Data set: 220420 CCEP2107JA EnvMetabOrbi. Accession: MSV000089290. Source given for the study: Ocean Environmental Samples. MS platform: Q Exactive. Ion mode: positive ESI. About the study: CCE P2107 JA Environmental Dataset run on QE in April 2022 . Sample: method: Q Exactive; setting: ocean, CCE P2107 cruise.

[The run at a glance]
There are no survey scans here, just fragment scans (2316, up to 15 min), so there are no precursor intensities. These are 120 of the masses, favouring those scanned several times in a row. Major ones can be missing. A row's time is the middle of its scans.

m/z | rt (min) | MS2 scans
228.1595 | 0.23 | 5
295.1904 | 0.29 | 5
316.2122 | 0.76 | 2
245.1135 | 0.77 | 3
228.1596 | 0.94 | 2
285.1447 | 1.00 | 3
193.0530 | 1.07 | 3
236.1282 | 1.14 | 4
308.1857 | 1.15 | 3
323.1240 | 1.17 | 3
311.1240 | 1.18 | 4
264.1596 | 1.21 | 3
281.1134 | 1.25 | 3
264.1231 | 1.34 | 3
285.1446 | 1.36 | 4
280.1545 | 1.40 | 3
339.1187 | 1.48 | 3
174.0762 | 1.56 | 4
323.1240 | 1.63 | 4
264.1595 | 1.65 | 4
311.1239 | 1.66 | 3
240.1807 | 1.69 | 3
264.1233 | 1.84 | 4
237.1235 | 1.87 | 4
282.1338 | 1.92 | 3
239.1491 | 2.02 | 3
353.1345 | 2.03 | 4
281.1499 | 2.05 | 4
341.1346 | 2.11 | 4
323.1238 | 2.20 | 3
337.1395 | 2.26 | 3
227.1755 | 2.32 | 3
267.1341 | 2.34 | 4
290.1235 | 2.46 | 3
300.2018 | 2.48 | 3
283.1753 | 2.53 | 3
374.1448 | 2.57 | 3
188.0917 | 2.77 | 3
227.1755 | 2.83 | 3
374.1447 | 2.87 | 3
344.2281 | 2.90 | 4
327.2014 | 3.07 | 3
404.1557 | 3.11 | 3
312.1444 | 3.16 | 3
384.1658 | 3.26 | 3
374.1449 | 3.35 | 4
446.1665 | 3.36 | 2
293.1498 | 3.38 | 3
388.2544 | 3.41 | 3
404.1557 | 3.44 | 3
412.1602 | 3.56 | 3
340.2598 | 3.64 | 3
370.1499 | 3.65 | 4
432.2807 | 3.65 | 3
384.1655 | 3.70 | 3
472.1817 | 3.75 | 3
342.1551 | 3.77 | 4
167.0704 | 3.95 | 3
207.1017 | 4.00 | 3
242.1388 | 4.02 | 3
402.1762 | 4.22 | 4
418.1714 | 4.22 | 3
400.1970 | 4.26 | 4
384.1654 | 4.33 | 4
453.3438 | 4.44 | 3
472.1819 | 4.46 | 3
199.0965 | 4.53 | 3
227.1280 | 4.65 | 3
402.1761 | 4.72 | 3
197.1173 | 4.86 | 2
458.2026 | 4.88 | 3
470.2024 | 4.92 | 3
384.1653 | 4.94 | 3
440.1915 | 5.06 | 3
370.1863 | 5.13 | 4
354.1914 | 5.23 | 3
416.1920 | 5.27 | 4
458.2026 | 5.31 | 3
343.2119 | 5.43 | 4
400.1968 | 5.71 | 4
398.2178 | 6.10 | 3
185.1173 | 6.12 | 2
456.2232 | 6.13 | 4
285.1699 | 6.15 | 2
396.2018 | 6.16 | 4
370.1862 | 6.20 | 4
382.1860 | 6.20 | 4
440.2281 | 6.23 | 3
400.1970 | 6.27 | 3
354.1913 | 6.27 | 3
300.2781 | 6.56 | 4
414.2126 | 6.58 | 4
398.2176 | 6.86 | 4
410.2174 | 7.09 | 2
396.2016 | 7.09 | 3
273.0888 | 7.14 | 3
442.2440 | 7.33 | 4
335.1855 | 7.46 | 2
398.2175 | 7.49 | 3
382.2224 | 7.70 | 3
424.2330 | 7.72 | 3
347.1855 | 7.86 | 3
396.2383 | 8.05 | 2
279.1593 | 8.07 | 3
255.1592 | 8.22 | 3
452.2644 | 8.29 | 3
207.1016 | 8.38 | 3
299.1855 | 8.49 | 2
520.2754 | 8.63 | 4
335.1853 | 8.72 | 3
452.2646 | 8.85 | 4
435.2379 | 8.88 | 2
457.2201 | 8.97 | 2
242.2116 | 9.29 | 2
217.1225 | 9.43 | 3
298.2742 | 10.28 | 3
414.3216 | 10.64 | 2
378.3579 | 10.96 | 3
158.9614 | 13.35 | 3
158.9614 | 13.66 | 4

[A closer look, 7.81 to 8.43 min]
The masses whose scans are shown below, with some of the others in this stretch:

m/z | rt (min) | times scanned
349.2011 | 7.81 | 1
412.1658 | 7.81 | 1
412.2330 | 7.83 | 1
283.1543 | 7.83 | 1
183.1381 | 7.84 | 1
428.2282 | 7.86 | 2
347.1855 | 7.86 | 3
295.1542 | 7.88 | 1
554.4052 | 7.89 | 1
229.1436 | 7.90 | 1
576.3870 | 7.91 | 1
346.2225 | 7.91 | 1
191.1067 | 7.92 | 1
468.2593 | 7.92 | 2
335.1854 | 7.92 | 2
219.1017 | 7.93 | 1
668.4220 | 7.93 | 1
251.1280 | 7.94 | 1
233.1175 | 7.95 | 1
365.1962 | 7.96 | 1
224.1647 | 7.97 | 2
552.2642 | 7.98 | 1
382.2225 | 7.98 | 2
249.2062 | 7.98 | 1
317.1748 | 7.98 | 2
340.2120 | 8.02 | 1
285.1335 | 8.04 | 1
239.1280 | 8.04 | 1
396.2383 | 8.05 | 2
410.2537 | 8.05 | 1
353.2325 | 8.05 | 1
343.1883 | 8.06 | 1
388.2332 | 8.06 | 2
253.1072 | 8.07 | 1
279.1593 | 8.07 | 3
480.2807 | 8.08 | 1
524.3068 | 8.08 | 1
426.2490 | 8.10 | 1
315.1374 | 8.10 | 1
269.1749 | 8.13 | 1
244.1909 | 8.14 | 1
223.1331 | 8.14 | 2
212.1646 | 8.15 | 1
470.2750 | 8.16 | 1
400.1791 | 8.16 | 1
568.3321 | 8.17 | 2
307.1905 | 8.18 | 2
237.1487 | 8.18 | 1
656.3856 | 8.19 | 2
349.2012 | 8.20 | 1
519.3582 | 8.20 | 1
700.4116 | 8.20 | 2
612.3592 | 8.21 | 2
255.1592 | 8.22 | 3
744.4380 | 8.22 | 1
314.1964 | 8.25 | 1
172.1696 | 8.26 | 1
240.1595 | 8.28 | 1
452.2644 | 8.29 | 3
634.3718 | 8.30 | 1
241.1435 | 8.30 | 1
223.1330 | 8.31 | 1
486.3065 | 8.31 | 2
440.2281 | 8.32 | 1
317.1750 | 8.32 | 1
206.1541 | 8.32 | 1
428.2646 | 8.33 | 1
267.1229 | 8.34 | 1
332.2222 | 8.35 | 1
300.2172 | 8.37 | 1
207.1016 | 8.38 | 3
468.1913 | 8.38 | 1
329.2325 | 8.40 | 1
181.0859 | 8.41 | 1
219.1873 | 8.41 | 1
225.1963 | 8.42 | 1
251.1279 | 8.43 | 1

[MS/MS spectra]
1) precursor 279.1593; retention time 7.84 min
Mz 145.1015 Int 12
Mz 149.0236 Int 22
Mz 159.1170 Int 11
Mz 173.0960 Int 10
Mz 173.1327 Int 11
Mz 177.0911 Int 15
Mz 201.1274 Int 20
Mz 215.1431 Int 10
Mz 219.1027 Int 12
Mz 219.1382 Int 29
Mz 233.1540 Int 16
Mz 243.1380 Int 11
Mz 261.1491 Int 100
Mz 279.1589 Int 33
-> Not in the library, but it fragments like parthenolide (C=C1C(=O)OC2C1CCC(C)=CCCC1(C)OC21) offset by +30.0106 = +CH2O. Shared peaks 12, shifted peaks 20. Formula C16H22O4, [M+H]+. The formula is firmer than the structure.
Annotated peaks:
145.1015 C11H13+
159.1170 C12H15+
173.0960 C12H13O+
177.0911 C11H13O2+
201.1274 C14H17O+
215.1431 C15H19O+
219.1027 C13H15O3+
219.1382 C14H19O2+
233.1540 C15H21O2+
243.1380 C16H19O2+
261.1491 C16H21O3+
279.1589 C16H23O4+ (precursor)

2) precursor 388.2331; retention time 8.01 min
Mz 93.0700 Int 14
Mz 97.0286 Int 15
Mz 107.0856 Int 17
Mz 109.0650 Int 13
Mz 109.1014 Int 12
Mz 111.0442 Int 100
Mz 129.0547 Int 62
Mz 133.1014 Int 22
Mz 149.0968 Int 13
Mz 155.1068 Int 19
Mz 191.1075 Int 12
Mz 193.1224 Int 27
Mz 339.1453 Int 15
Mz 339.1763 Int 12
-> Likely formula C19H30O7 ([M+NH4]+, ion C19H34NO7+).
Annotated peaks:
93.0700 C7H9+
97.0286 C5H5O2+
107.0856 C8H11+
109.0650 C7H9O+
109.1014 C8H13+
111.0442 C6H7O2+
129.0547 C6H9O3+
133.1014 C10H13+
149.0968 C10H13O+
155.1068 C9H15O2+
191.1075 C12H15O2+
193.1224 C12H17O2+

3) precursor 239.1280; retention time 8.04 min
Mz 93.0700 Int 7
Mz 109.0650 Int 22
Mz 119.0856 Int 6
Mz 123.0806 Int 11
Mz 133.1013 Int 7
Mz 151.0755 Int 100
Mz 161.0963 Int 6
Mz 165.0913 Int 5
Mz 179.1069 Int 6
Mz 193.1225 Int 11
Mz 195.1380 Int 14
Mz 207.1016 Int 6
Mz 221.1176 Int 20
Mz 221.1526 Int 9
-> Composition C13H19O4+; not identified further.
Annotated peaks:
93.0700 C7H9+
109.0650 C7H9O+
119.0856 C9H11+
123.0806 C8H11O+
133.1013 C10H13+
151.0755 C9H11O2+
161.0963 C11H13O+
165.0913 C10H13O2+
179.1069 C11H15O2+
193.1225 C12H17O2+
195.1380 C12H19O2+
207.1016 C12H15O3+
221.1176 C13H17O3+

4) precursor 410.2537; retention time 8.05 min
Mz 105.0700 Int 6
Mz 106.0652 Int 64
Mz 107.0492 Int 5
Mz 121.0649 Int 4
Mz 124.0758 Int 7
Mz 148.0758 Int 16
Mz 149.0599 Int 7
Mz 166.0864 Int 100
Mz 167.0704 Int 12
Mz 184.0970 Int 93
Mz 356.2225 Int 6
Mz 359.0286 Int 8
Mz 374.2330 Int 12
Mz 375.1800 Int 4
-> Composition C22H36NO6+; not identified further.
Annotated peaks:
105.0700 C8H9+
106.0652 C7H8N+
107.0492 C7H7O+
121.0649 C8H9O+
124.0758 C7H10NO+
148.0758 C9H10NO+
149.0599 C9H9O2+
166.0864 C9H12NO2+
167.0704 C9H11O3+
184.0970 C9H14NO3+
356.2225 C22H30NO3+
374.2330 C22H32NO4+

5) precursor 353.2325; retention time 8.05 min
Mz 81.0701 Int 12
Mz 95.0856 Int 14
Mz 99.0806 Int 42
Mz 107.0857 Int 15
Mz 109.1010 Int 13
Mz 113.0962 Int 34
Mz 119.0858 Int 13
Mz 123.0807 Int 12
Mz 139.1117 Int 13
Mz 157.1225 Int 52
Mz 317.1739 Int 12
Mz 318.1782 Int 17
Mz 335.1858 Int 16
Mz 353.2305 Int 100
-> Likely formula C20H32O5 ([M+H]+, ion C20H33O5+).
Ranked candidates for C20H32O5 [M+H]+:
Thromboxane A2, CCCCCC(O)C=CC1OC2CC(O2)C1CC=CCCCC(=O)O 38%
not listed 62%
Annotated peaks:
81.0701 C6H9+
95.0856 C7H11+
99.0806 C6H11O+
107.0857 C8H11+
109.1010 C8H13+
113.0962 C7H13O+
119.0858 C9H11+
123.0807 C8H11O+
139.1117 C9H15O+
157.1225 C9H17O2+
353.2305 C20H33O5+ (precursor)

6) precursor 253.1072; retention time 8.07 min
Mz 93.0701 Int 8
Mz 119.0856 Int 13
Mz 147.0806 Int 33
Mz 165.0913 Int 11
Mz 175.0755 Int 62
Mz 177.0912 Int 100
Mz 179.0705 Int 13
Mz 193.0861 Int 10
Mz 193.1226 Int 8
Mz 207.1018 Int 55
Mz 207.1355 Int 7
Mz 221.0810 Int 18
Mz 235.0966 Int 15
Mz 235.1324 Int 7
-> Composition C13H17O5+; not identified further.
Annotated peaks:
93.0701 C7H9+
119.0856 C9H11+
147.0806 C10H11O+
165.0913 C10H13O2+
175.0755 C11H11O2+
177.0912 C11H13O2+
179.0705 C10H11O3+
193.0861 C11H13O3+
207.1018 C12H15O3+
221.0810 C12H13O4+
235.0966 C13H15O4+

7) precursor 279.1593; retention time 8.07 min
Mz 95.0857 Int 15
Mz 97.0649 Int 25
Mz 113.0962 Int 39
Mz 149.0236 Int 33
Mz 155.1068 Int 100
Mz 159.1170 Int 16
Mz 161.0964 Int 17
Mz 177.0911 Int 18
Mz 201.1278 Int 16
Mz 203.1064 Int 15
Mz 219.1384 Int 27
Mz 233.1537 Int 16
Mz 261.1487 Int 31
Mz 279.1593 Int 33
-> Likely formula C16H22O4 ([M+H]+, ion C16H23O4+).
Annotated peaks:
95.0857 C7H11+
97.0649 C6H9O+
113.0962 C7H13O+
149.0236 C8H5O3+
155.1068 C9H15O2+
159.1170 C12H15+
161.0964 C11H13O+
177.0911 C11H13O2+
201.1278 C14H17O+
203.1064 C13H15O2+
219.1384 C14H19O2+
233.1537 C15H21O2+
261.1487 C16H21O3+
279.1593 C16H23O4+ (precursor)

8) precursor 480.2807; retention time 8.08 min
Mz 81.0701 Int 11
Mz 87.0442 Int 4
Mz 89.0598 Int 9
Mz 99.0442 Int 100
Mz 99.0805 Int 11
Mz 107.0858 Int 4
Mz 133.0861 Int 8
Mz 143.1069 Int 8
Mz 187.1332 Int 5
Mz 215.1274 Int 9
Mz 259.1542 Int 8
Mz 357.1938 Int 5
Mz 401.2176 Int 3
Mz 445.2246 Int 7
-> Likely formula C22H38O10 ([M+NH4]+, ion C22H42NO10+).
Annotated peaks:
81.0701 C6H9+
87.0442 C4H7O2+
89.0598 C4H9O2+
99.0442 C5H7O2+
99.0805 C6H11O+
107.0858 C8H11+
133.0861 C6H13O3+
143.1069 C8H15O2+
187.1332 C10H19O3+
215.1274 C11H19O4+
259.1542 C13H23O5+

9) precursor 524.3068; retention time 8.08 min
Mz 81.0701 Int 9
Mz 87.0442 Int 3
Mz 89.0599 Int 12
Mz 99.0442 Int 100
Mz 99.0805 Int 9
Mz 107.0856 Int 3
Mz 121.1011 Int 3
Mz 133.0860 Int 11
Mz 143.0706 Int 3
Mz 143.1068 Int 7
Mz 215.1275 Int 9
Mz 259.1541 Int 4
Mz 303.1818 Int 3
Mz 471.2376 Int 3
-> Likely formula C24H42O11 ([M+NH4]+, ion C24H46NO11+).
Annotated peaks:
81.0701 C6H9+
89.0599 C4H9O2+
99.0442 C5H7O2+
99.0805 C6H11O+
133.0860 C6H13O3+
143.1068 C8H15O2+
215.1275 C11H19O4+

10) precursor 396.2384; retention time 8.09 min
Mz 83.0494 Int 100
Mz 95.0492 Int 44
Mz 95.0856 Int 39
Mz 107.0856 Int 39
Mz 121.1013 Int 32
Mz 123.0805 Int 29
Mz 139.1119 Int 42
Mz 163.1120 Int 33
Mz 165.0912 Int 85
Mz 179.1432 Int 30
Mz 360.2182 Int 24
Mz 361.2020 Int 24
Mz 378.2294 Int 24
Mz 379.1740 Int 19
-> Composition C21H34NO6+; not identified further.
Annotated peaks:
83.0494 C5H7O+
95.0492 C6H7O+
95.0856 C7H11+
107.0856 C8H11+
121.1013 C9H13+
123.0805 C8H11O+
139.1119 C9H15O+
163.1120 C11H15O+
165.0912 C10H13O2+
179.1432 C12H19O+
360.2182 C21H30NO4+
361.2020 C21H29O5+

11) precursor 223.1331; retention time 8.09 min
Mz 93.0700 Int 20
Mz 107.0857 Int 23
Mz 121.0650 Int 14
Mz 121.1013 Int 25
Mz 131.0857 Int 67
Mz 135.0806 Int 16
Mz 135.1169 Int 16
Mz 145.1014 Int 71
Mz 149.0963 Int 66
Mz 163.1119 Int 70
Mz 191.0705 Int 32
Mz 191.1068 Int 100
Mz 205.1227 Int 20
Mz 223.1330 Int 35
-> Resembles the [M+H]+ spectrum of Methyl jasmonate (CCC=CCC1C(=O)CCC1CC(=O)OC, m/z 225.1485); the precursor differs by -H2. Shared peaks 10, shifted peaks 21. Likely C13H18O3, observed as [M+H]+. Probably two fewer hydrogens (one more ring or double bond); the site is not known. The link is tentative.
Annotated peaks:
93.0700 C7H9+
107.0857 C8H11+
121.0650 C8H9O+
121.1013 C9H13+
131.0857 C10H11+
145.1014 C11H13+
149.0963 C10H13O+
163.1119 C11H15O+
191.1068 C12H15O2+
205.1227 C13H17O2+
223.1330 C13H19O3+ (precursor)

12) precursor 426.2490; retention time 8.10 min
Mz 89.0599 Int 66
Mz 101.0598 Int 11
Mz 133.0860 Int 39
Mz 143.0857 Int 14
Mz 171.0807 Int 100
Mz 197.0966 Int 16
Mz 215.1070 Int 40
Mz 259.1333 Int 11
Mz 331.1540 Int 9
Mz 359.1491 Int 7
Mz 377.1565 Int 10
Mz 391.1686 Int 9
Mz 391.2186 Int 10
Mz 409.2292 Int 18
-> Likely formula C22H32O7 ([M+NH4]+, ion C22H36NO7+). Likely class: Naphthalenes.
Ranked candidates for C22H32O7 [M+NH4]+:
OCCOCCOCCOCCOCCOCCOc1ccc2ccccc2c1 19%
not listed 81%
Annotated peaks:
89.0599 C4H9O2+
101.0598 C5H9O2+
133.0860 C6H13O3+
143.0857 C11H11+
171.0807 C12H11O+
197.0966 C14H13O+
215.1070 C14H15O2+
331.1540 C19H23O5+

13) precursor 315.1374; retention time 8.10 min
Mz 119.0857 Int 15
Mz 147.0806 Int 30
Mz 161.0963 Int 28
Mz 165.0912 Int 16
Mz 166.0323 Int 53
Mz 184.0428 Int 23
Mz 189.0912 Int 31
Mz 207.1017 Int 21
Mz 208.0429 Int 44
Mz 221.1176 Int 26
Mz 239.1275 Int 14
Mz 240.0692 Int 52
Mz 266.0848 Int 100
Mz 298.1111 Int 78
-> Best ion formula, uncertain: C14H23N2O4S+.
Annotated peaks:
119.0857 C9H11+
147.0806 C10H11O+
161.0963 C11H13O+
165.0912 C10H13O2+
166.0323 C8H8NOS+
184.0428 C8H10NO2S+
189.0912 C12H13O2+
207.1017 C12H15O3+
221.1176 C13H17O3+
239.1275 C13H19O4+
240.0692 C11H14NO3S+
266.0848 C13H16NO3S+
298.1111 C14H20NO4S+

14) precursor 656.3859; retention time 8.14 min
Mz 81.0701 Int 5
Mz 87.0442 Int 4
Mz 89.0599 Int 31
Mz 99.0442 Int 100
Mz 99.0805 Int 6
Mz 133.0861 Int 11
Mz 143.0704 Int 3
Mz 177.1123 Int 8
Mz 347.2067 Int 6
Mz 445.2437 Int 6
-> Likely formula C30H54O14 ([M+NH4]+, ion C30H58NO14+).
Annotated peaks:
81.0701 C6H9+
87.0442 C4H7O2+
89.0599 C4H9O2+
99.0442 C5H7O2+
99.0805 C6H11O+
133.0861 C6H13O3+
177.1123 C8H17O4+
347.2067 C17H31O7+

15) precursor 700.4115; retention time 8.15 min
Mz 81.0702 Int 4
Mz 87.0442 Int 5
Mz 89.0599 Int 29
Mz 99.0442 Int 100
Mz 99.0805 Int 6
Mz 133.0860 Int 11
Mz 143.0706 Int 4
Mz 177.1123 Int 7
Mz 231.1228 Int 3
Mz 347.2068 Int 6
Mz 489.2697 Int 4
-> Likely formula C32H58O15 ([M+NH4]+, ion C32H62NO15+).
Annotated peaks:
87.0442 C4H7O2+
89.0599 C4H9O2+
99.0442 C5H7O2+
99.0805 C6H11O+
133.0860 C6H13O3+
143.0706 C7H11O3+
177.1123 C8H17O4+
347.2068 C17H31O7+

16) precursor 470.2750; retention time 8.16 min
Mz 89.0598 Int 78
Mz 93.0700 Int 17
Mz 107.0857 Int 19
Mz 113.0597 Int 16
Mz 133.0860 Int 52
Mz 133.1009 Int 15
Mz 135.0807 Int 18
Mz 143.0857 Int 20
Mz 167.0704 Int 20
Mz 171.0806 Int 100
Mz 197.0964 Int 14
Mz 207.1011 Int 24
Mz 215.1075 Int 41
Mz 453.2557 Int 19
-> Likely formula C24H36O8 ([M+NH4]+, ion C24H40NO8+).
Annotated peaks:
89.0598 C4H9O2+
93.0700 C7H9+
107.0857 C8H11+
113.0597 C6H9O2+
133.0860 C6H13O3+
133.1009 C10H13+
135.0807 C9H11O+
143.0857 C11H11+
167.0704 C9H11O3+
171.0806 C12H11O+
197.0964 C14H13O+
207.1011 C12H15O3+
215.1075 C14H15O2+

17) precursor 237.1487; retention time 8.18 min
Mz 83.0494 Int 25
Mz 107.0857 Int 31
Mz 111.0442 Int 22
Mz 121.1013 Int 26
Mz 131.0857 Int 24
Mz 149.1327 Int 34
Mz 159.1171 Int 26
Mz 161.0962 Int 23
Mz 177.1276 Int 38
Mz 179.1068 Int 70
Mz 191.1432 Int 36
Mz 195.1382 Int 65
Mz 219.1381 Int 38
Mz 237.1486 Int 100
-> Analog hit: Dihydroartemisinin | CC1CCC2C(C)C(O)OC3OC4(C)CCC1C32OO4 | [M+H-2H2O]+ | delta -12.0000 | -C. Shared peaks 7, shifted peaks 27. That gives C14H21O3+. The scaffold is a hypothesis.
Annotated peaks:
83.0494 C5H7O+
107.0857 C8H11+
121.1013 C9H13+
131.0857 C10H11+
149.1327 C11H17+
159.1171 C12H15+
161.0962 C11H13O+
177.1276 C12H17O+
179.1068 C11H15O2+
191.1432 C13H19O+
219.1381 C14H19O2+
237.1486 C14H21O3+ (precursor)

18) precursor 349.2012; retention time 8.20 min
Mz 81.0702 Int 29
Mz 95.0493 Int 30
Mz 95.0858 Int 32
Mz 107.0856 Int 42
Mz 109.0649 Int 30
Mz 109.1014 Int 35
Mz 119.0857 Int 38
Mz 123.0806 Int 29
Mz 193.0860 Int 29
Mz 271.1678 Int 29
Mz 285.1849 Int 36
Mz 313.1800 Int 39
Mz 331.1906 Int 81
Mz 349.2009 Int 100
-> Likely formula C20H28O5 ([M+H]+, ion C20H29O5+).
Annotated peaks:
81.0702 C6H9+
95.0493 C6H7O+
95.0858 C7H11+
107.0856 C8H11+
109.0649 C7H9O+
109.1014 C8H13+
119.0857 C9H11+
123.0806 C8H11O+
193.0860 C11H13O3+
285.1849 C19H25O2+
313.1800 C20H25O3+
331.1906 C20H27O4+
349.2009 C20H29O5+ (precursor)

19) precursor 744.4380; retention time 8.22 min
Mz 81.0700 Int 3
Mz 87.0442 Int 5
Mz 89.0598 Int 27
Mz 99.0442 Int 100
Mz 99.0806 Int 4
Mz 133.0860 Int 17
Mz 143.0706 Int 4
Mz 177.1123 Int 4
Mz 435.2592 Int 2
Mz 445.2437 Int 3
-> Likely formula C34H62O16 ([M+NH4]+, ion C34H66NO16+).
Annotated peaks:
87.0442 C4H7O2+
89.0598 C4H9O2+
99.0442 C5H7O2+
133.0860 C6H13O3+
143.0706 C7H11O3+

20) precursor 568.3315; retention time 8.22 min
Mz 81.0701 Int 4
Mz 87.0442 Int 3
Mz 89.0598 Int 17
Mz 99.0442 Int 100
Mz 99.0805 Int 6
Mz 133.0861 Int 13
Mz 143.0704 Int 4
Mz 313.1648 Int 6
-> Likely formula C26H46O12 ([M+NH4]+, ion C26H50NO12+).
Annotated peaks:
81.0701 C6H9+
89.0598 C4H9O2+
99.0442 C5H7O2+
99.0805 C6H11O+
133.0861 C6H13O3+

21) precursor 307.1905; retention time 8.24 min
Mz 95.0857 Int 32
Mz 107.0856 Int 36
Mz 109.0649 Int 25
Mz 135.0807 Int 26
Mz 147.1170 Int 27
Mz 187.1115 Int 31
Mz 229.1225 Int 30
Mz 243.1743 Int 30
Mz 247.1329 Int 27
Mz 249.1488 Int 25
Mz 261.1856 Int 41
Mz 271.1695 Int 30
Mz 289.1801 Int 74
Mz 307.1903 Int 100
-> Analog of parthenolide (C=C1C(=O)OC2C1CCC(C)=CCCC1(C)OC21); mass difference +58.0419, +C3H6O. 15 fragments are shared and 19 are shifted. So [M+H]+ of C18H26O4. The scaffold is a hypothesis.
Annotated peaks:
95.0857 C7H11+
107.0856 C8H11+
109.0649 C7H9O+
147.1170 C11H15+
187.1115 C13H15O+
229.1225 C15H17O2+
243.1743 C17H23O+
247.1329 C15H19O3+
249.1488 C15H21O3+
261.1856 C17H25O2+
271.1695 C18H23O2+
289.1801 C18H25O3+
307.1903 C18H27O4+ (precursor)

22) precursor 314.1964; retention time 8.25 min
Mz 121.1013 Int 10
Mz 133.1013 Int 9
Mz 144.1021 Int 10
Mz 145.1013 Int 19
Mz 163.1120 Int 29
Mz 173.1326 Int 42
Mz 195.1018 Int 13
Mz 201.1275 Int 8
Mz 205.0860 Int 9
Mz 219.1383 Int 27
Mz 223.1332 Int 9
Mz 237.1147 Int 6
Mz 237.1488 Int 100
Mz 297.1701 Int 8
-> Composition C16H28NO5+; not identified further.
Annotated peaks:
121.1013 C9H13+
133.1013 C10H13+
145.1013 C11H13+
163.1120 C11H15O+
173.1326 C13H17+
195.1018 C11H15O3+
201.1275 C14H17O+
219.1383 C14H19O2+
223.1332 C13H19O3+
237.1488 C14H21O3+
297.1701 C16H25O5+

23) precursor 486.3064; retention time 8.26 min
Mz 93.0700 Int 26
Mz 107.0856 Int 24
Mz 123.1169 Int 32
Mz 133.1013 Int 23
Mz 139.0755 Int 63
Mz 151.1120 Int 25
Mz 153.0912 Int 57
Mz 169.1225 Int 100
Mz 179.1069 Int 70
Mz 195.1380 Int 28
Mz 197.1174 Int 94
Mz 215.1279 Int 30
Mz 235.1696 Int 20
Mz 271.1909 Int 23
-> Composition C25H44NO8+; not identified further.
Annotated peaks:
93.0700 C7H9+
107.0856 C8H11+
123.1169 C9H15+
133.1013 C10H13+
139.0755 C8H11O2+
151.1120 C10H15O+
153.0912 C9H13O2+
169.1225 C10H17O2+
179.1069 C11H15O2+
195.1380 C12H19O2+
197.1174 C11H17O3+
215.1279 C11H19O4+
235.1696 C15H23O2+
271.1909 C15H27O4+

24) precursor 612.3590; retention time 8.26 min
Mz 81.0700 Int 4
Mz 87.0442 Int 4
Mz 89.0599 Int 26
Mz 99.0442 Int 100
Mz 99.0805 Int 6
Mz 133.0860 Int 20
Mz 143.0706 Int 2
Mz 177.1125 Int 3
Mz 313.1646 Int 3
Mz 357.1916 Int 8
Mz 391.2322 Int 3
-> Likely formula C28H50O13 ([M+NH4]+, ion C28H54NO13+). Likely class: Carboxylic acids and derivatives.
Annotated peaks:
81.0700 C6H9+
87.0442 C4H7O2+
89.0599 C4H9O2+
99.0442 C5H7O2+
99.0805 C6H11O+
133.0860 C6H13O3+

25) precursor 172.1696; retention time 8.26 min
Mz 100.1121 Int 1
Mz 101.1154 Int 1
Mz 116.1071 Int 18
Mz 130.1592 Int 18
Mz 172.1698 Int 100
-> Likely formula C10H21NO ([M+H]+, ion C10H22NO+).
Ranked candidates for C10H21NO [M+H]+:
N,N-Dibutylacetamide, CCCCN(CCCC)C(C)=O 29%
not listed 71%
Annotated peaks:
100.1121 C6H14N+
116.1071 C6H14NO+
130.1592 C8H20N+
172.1698 C10H22NO+ (precursor)

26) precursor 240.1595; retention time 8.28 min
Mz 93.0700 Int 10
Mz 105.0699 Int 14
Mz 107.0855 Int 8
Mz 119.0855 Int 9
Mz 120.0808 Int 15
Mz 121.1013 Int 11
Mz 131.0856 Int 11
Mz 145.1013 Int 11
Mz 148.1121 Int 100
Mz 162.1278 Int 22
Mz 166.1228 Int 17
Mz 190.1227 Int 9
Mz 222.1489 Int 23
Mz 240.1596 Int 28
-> Composition C13H22NO3+; not identified further.
Annotated peaks:
93.0700 C7H9+
105.0699 C8H9+
107.0855 C8H11+
119.0855 C9H11+
120.0808 C8H10N+
121.1013 C9H13+
131.0856 C10H11+
145.1013 C11H13+
148.1121 C10H14N+
162.1278 C11H16N+
166.1228 C10H16NO+
190.1227 C12H16NO+
222.1489 C13H20NO2+
240.1596 C13H22NO3+ (precursor)

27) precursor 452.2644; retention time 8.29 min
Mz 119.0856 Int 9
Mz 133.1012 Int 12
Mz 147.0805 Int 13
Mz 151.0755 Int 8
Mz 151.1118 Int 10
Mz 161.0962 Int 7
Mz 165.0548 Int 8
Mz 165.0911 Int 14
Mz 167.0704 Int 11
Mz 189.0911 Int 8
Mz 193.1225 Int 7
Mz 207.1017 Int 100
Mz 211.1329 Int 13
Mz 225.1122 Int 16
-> Likely formula C24H34O7 ([M+NH4]+, ion C24H38NO7+).
Annotated peaks:
119.0856 C9H11+
133.1012 C10H13+
147.0805 C10H11O+
151.0755 C9H11O2+
151.1118 C10H15O+
161.0962 C11H13O+
165.0548 C9H9O3+
165.0911 C10H13O2+
167.0704 C9H11O3+
189.0911 C12H13O2+
193.1225 C12H17O2+
207.1017 C12H15O3+
211.1329 C12H19O3+
225.1122 C12H17O4+

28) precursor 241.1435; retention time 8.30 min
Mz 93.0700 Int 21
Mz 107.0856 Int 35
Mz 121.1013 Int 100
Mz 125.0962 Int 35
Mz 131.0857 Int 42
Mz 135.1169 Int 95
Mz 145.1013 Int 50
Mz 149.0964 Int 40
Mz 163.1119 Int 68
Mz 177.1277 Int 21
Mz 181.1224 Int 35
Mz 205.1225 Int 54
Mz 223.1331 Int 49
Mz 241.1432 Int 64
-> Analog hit: 12-hydroxyjasmonic acid | O=C(O)CC1CCC(=O)C1CC=CCCO | [M+H]+ | delta +14.0157 | +CH2. 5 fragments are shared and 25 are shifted. Ion C13H21O4+, neutral C13H20O4. Treat the relationship as a lead only.
Annotated peaks:
93.0700 C7H9+
107.0856 C8H11+
121.1013 C9H13+
131.0857 C10H11+
135.1169 C10H15+
145.1013 C11H13+
149.0964 C10H13O+
163.1119 C11H15O+
177.1277 C12H17O+
181.1224 C11H17O2+
205.1225 C13H17O2+
223.1331 C13H19O3+
241.1432 C13H21O4+ (precursor)

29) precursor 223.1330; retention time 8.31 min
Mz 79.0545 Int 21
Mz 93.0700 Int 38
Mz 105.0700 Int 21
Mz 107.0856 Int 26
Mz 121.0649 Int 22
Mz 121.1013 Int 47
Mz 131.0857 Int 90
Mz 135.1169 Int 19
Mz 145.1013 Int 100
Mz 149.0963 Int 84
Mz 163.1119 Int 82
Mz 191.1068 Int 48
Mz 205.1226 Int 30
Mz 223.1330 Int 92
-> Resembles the [M+H]+ spectrum of Methyl jasmonate (CCC=CCC1C(=O)CCC1CC(=O)OC, m/z 225.1485); the precursor differs by -H2. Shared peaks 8, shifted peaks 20. That gives C13H18O3 ([M+H]+). Probably two fewer hydrogens (one more ring or double bond); the site is not known. The link is tentative.
Annotated peaks:
79.0545 C6H7+
93.0700 C7H9+
105.0700 C8H9+
107.0856 C8H11+
121.0649 C8H9O+
121.1013 C9H13+
131.0857 C10H11+
145.1013 C11H13+
149.0963 C10H13O+
163.1119 C11H15O+
191.1068 C12H15O2+
205.1226 C13H17O2+
223.1330 C13H19O3+ (precursor)

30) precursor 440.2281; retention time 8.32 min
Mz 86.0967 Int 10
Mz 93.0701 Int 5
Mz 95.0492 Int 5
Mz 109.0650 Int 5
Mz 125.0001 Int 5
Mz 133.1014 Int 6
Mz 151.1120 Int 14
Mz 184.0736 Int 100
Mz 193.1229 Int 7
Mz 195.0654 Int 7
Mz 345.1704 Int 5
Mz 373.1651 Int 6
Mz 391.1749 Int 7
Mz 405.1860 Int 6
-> Level 4: C22H34NO8+.
Annotated peaks:
93.0701 C7H9+
95.0492 C6H7O+
109.0650 C7H9O+
133.1014 C10H13+
151.1120 C10H15O+
193.1229 C12H17O2+
195.0654 C10H11O4+
345.1704 C20H25O5+
373.1651 C21H25O6+
391.1749 C21H27O7+

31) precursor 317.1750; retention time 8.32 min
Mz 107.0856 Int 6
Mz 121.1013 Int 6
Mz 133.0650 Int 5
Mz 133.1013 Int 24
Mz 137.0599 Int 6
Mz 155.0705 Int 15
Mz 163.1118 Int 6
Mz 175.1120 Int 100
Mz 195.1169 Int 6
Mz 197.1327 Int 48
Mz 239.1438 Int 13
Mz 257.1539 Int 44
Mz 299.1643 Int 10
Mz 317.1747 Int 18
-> Composition C19H25O4+; not identified further.
Annotated peaks:
107.0856 C8H11+
121.1013 C9H13+
133.0650 C9H9O+
133.1013 C10H13+
137.0599 C8H9O2+
155.0705 C8H11O3+
163.1118 C11H15O+
175.1120 C12H15O+
195.1169 C15H15+
197.1327 C15H17+
239.1438 C17H19O+
257.1539 C17H21O2+
299.1643 C19H23O3+
317.1747 C19H25O4+ (precursor)

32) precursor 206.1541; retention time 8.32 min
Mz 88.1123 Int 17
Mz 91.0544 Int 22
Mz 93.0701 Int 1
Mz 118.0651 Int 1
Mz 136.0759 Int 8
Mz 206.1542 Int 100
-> Likely formula C13H19NO ([M+H]+, ion C13H20NO+).
Ranked candidates for C13H19NO [M+H]+:
N-pentyl-2-phenylacetamide, CCCCCNC(=O)Cc1ccccc1 9%
N-(2-methylbutyl)-2-phenylacetamide, CCC(C)CNC(=O)Cc1ccccc1 7%
not listed 84%
Annotated peaks:
88.1123 C5H14N+
91.0544 C7H7+
93.0701 C7H9+
136.0759 C8H10NO+
206.1542 C13H20NO+ (precursor)

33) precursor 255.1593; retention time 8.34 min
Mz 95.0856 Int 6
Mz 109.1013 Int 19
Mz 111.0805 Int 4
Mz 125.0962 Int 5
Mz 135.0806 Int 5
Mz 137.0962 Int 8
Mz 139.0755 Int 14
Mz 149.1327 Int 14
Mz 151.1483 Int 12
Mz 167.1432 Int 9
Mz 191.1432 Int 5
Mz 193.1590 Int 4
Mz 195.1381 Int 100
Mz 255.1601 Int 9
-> Composition C14H23O4+; not identified further.
Annotated peaks:
95.0856 C7H11+
109.1013 C8H13+
111.0805 C7H11O+
125.0962 C8H13O+
135.0806 C9H11O+
137.0962 C9H13O+
139.0755 C8H11O2+
149.1327 C11H17+
151.1483 C11H19+
167.1432 C11H19O+
191.1432 C13H19O+
193.1590 C13H21O+
195.1381 C12H19O2+
255.1601 C14H23O4+ (precursor)

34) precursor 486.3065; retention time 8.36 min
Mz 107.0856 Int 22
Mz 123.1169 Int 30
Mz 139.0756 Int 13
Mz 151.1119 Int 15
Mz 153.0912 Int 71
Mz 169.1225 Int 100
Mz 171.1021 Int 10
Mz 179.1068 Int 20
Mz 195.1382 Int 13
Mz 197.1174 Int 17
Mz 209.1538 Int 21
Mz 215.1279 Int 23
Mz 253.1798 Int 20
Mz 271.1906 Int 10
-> Composition C25H44NO8+; not identified further.
Annotated peaks:
107.0856 C8H11+
123.1169 C9H15+
139.0756 C8H11O2+
151.1119 C10H15O+
153.0912 C9H13O2+
169.1225 C10H17O2+
171.1021 C9H15O3+
179.1068 C11H15O2+
195.1382 C12H19O2+
197.1174 C11H17O3+
209.1538 C13H21O2+
215.1279 C11H19O4+
253.1798 C15H25O3+
271.1906 C15H27O4+

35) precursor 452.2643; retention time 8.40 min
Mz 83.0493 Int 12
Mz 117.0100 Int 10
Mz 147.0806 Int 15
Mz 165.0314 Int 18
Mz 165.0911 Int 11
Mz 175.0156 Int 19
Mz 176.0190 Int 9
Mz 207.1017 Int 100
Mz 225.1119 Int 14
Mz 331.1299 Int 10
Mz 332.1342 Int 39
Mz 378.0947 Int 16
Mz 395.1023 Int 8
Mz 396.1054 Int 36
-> Likely formula C24H34O7 ([M+NH4]+, ion C24H38NO7+).
Annotated peaks:
83.0493 C5H7O+
147.0806 C10H11O+
165.0911 C10H13O2+
207.1017 C12H15O3+
225.1119 C12H17O4+

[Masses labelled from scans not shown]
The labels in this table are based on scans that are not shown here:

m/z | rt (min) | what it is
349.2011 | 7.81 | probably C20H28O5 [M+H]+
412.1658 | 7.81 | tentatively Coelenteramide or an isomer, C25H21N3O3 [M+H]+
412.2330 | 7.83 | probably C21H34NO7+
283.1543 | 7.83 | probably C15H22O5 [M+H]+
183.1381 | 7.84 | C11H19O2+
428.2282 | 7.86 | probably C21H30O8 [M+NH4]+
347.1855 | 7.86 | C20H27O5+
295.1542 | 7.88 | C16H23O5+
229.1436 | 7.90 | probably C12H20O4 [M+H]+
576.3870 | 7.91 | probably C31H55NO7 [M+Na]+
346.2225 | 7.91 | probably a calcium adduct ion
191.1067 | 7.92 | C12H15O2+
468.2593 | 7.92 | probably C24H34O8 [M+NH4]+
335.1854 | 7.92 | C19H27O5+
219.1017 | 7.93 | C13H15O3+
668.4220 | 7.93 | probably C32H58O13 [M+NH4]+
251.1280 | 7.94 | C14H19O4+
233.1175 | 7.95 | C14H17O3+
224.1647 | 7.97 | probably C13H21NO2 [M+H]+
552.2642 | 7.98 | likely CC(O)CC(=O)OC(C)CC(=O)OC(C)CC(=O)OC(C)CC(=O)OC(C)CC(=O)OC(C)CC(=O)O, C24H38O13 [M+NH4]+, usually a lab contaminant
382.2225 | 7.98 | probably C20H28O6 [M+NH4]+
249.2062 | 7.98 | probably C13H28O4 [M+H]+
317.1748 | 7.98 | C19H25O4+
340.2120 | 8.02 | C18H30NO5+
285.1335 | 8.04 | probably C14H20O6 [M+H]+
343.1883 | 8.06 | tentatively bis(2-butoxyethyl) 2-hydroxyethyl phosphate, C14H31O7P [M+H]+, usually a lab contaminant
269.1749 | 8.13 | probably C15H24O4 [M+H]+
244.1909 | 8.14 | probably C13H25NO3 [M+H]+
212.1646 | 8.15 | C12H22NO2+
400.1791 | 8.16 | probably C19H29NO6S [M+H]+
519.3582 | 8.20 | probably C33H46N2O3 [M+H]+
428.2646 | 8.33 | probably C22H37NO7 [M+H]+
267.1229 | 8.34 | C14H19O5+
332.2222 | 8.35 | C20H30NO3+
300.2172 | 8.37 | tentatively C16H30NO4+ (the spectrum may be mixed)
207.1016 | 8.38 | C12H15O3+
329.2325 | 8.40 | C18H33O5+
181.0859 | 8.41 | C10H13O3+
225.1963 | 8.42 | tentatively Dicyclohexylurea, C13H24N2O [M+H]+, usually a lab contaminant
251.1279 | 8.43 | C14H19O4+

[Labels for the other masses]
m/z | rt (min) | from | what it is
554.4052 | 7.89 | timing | probably [M+H]+ of the molecule that gives 576.3870 (C31H55NO7)
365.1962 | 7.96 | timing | probably [M+H]+ of the molecule that gives 382.2225 (C20H28O6)
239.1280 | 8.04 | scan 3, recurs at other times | C13H19O4+ (perhaps background, or a peak's tail)
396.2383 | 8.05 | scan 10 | C21H34NO6+
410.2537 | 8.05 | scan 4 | C22H36NO6+
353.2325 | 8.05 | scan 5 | probably C20H32O5 [M+H]+
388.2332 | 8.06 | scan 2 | probably C19H30O7 [M+NH4]+
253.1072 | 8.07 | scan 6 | C13H17O5+
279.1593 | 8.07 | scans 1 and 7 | probably C16H22O4 [M+H]+
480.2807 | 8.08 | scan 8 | probably C22H38O10 [M+NH4]+, in a PEG-type series, so probably a contaminant
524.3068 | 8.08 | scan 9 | probably C24H42O11 [M+NH4]+, in a PEG-type series, so probably a contaminant
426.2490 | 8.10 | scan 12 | probably C22H32O7 [M+NH4]+
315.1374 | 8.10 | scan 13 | tentatively C14H23N2O4S+
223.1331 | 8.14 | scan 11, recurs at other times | probably C13H18O3 [M+H]+ (perhaps background, or a peak's tail)
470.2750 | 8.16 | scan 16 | probably C24H36O8 [M+NH4]+
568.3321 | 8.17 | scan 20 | probably C26H46O12 [M+NH4]+, in a PEG-type series, so probably a contaminant
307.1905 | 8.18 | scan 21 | probably C18H26O4 [M+H]+
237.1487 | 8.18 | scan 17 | C14H21O3+
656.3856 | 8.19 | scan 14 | probably C30H54O14 [M+NH4]+, in a PEG-type series, so probably a contaminant
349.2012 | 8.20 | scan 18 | probably C20H28O5 [M+H]+
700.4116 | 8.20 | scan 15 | probably C32H58O15 [M+NH4]+, in a PEG-type series, so probably a contaminant
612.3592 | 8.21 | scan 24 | probably C28H50O13 [M+NH4]+, in a PEG-type series, so probably a contaminant
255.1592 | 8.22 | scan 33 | C14H23O4+
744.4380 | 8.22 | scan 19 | probably C34H62O16 [M+NH4]+, in a PEG-type series, so probably a contaminant
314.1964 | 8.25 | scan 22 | C16H28NO5+
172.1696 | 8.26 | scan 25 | probably C10H21NO [M+H]+
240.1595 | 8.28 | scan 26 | C13H22NO3+
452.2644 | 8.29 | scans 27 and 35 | probably C24H34O7 [M+NH4]+
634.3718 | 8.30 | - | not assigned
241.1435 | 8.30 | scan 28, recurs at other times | probably C13H20O4 [M+H]+ (perhaps background, or a peak's tail)
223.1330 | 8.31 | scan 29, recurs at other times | probably C13H18O3 [M+H]+ (perhaps background, or a peak's tail)
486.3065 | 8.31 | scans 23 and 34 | C25H44NO8+
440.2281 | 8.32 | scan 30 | C22H34NO8+
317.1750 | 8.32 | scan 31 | C19H25O4+
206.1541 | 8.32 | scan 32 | probably C13H19NO [M+H]+
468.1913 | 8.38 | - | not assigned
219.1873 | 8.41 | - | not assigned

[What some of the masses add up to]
- At 7.91 min, 2 masses probably come from one molecule, C31H55NO7: 576.3870 [M+Na]+ and 554.4052 [M+H]+.
- At 7.98 min, 2 masses probably come from one molecule, C20H28O6: 382.2225 [M+NH4]+ and 365.1962 [M+H]+.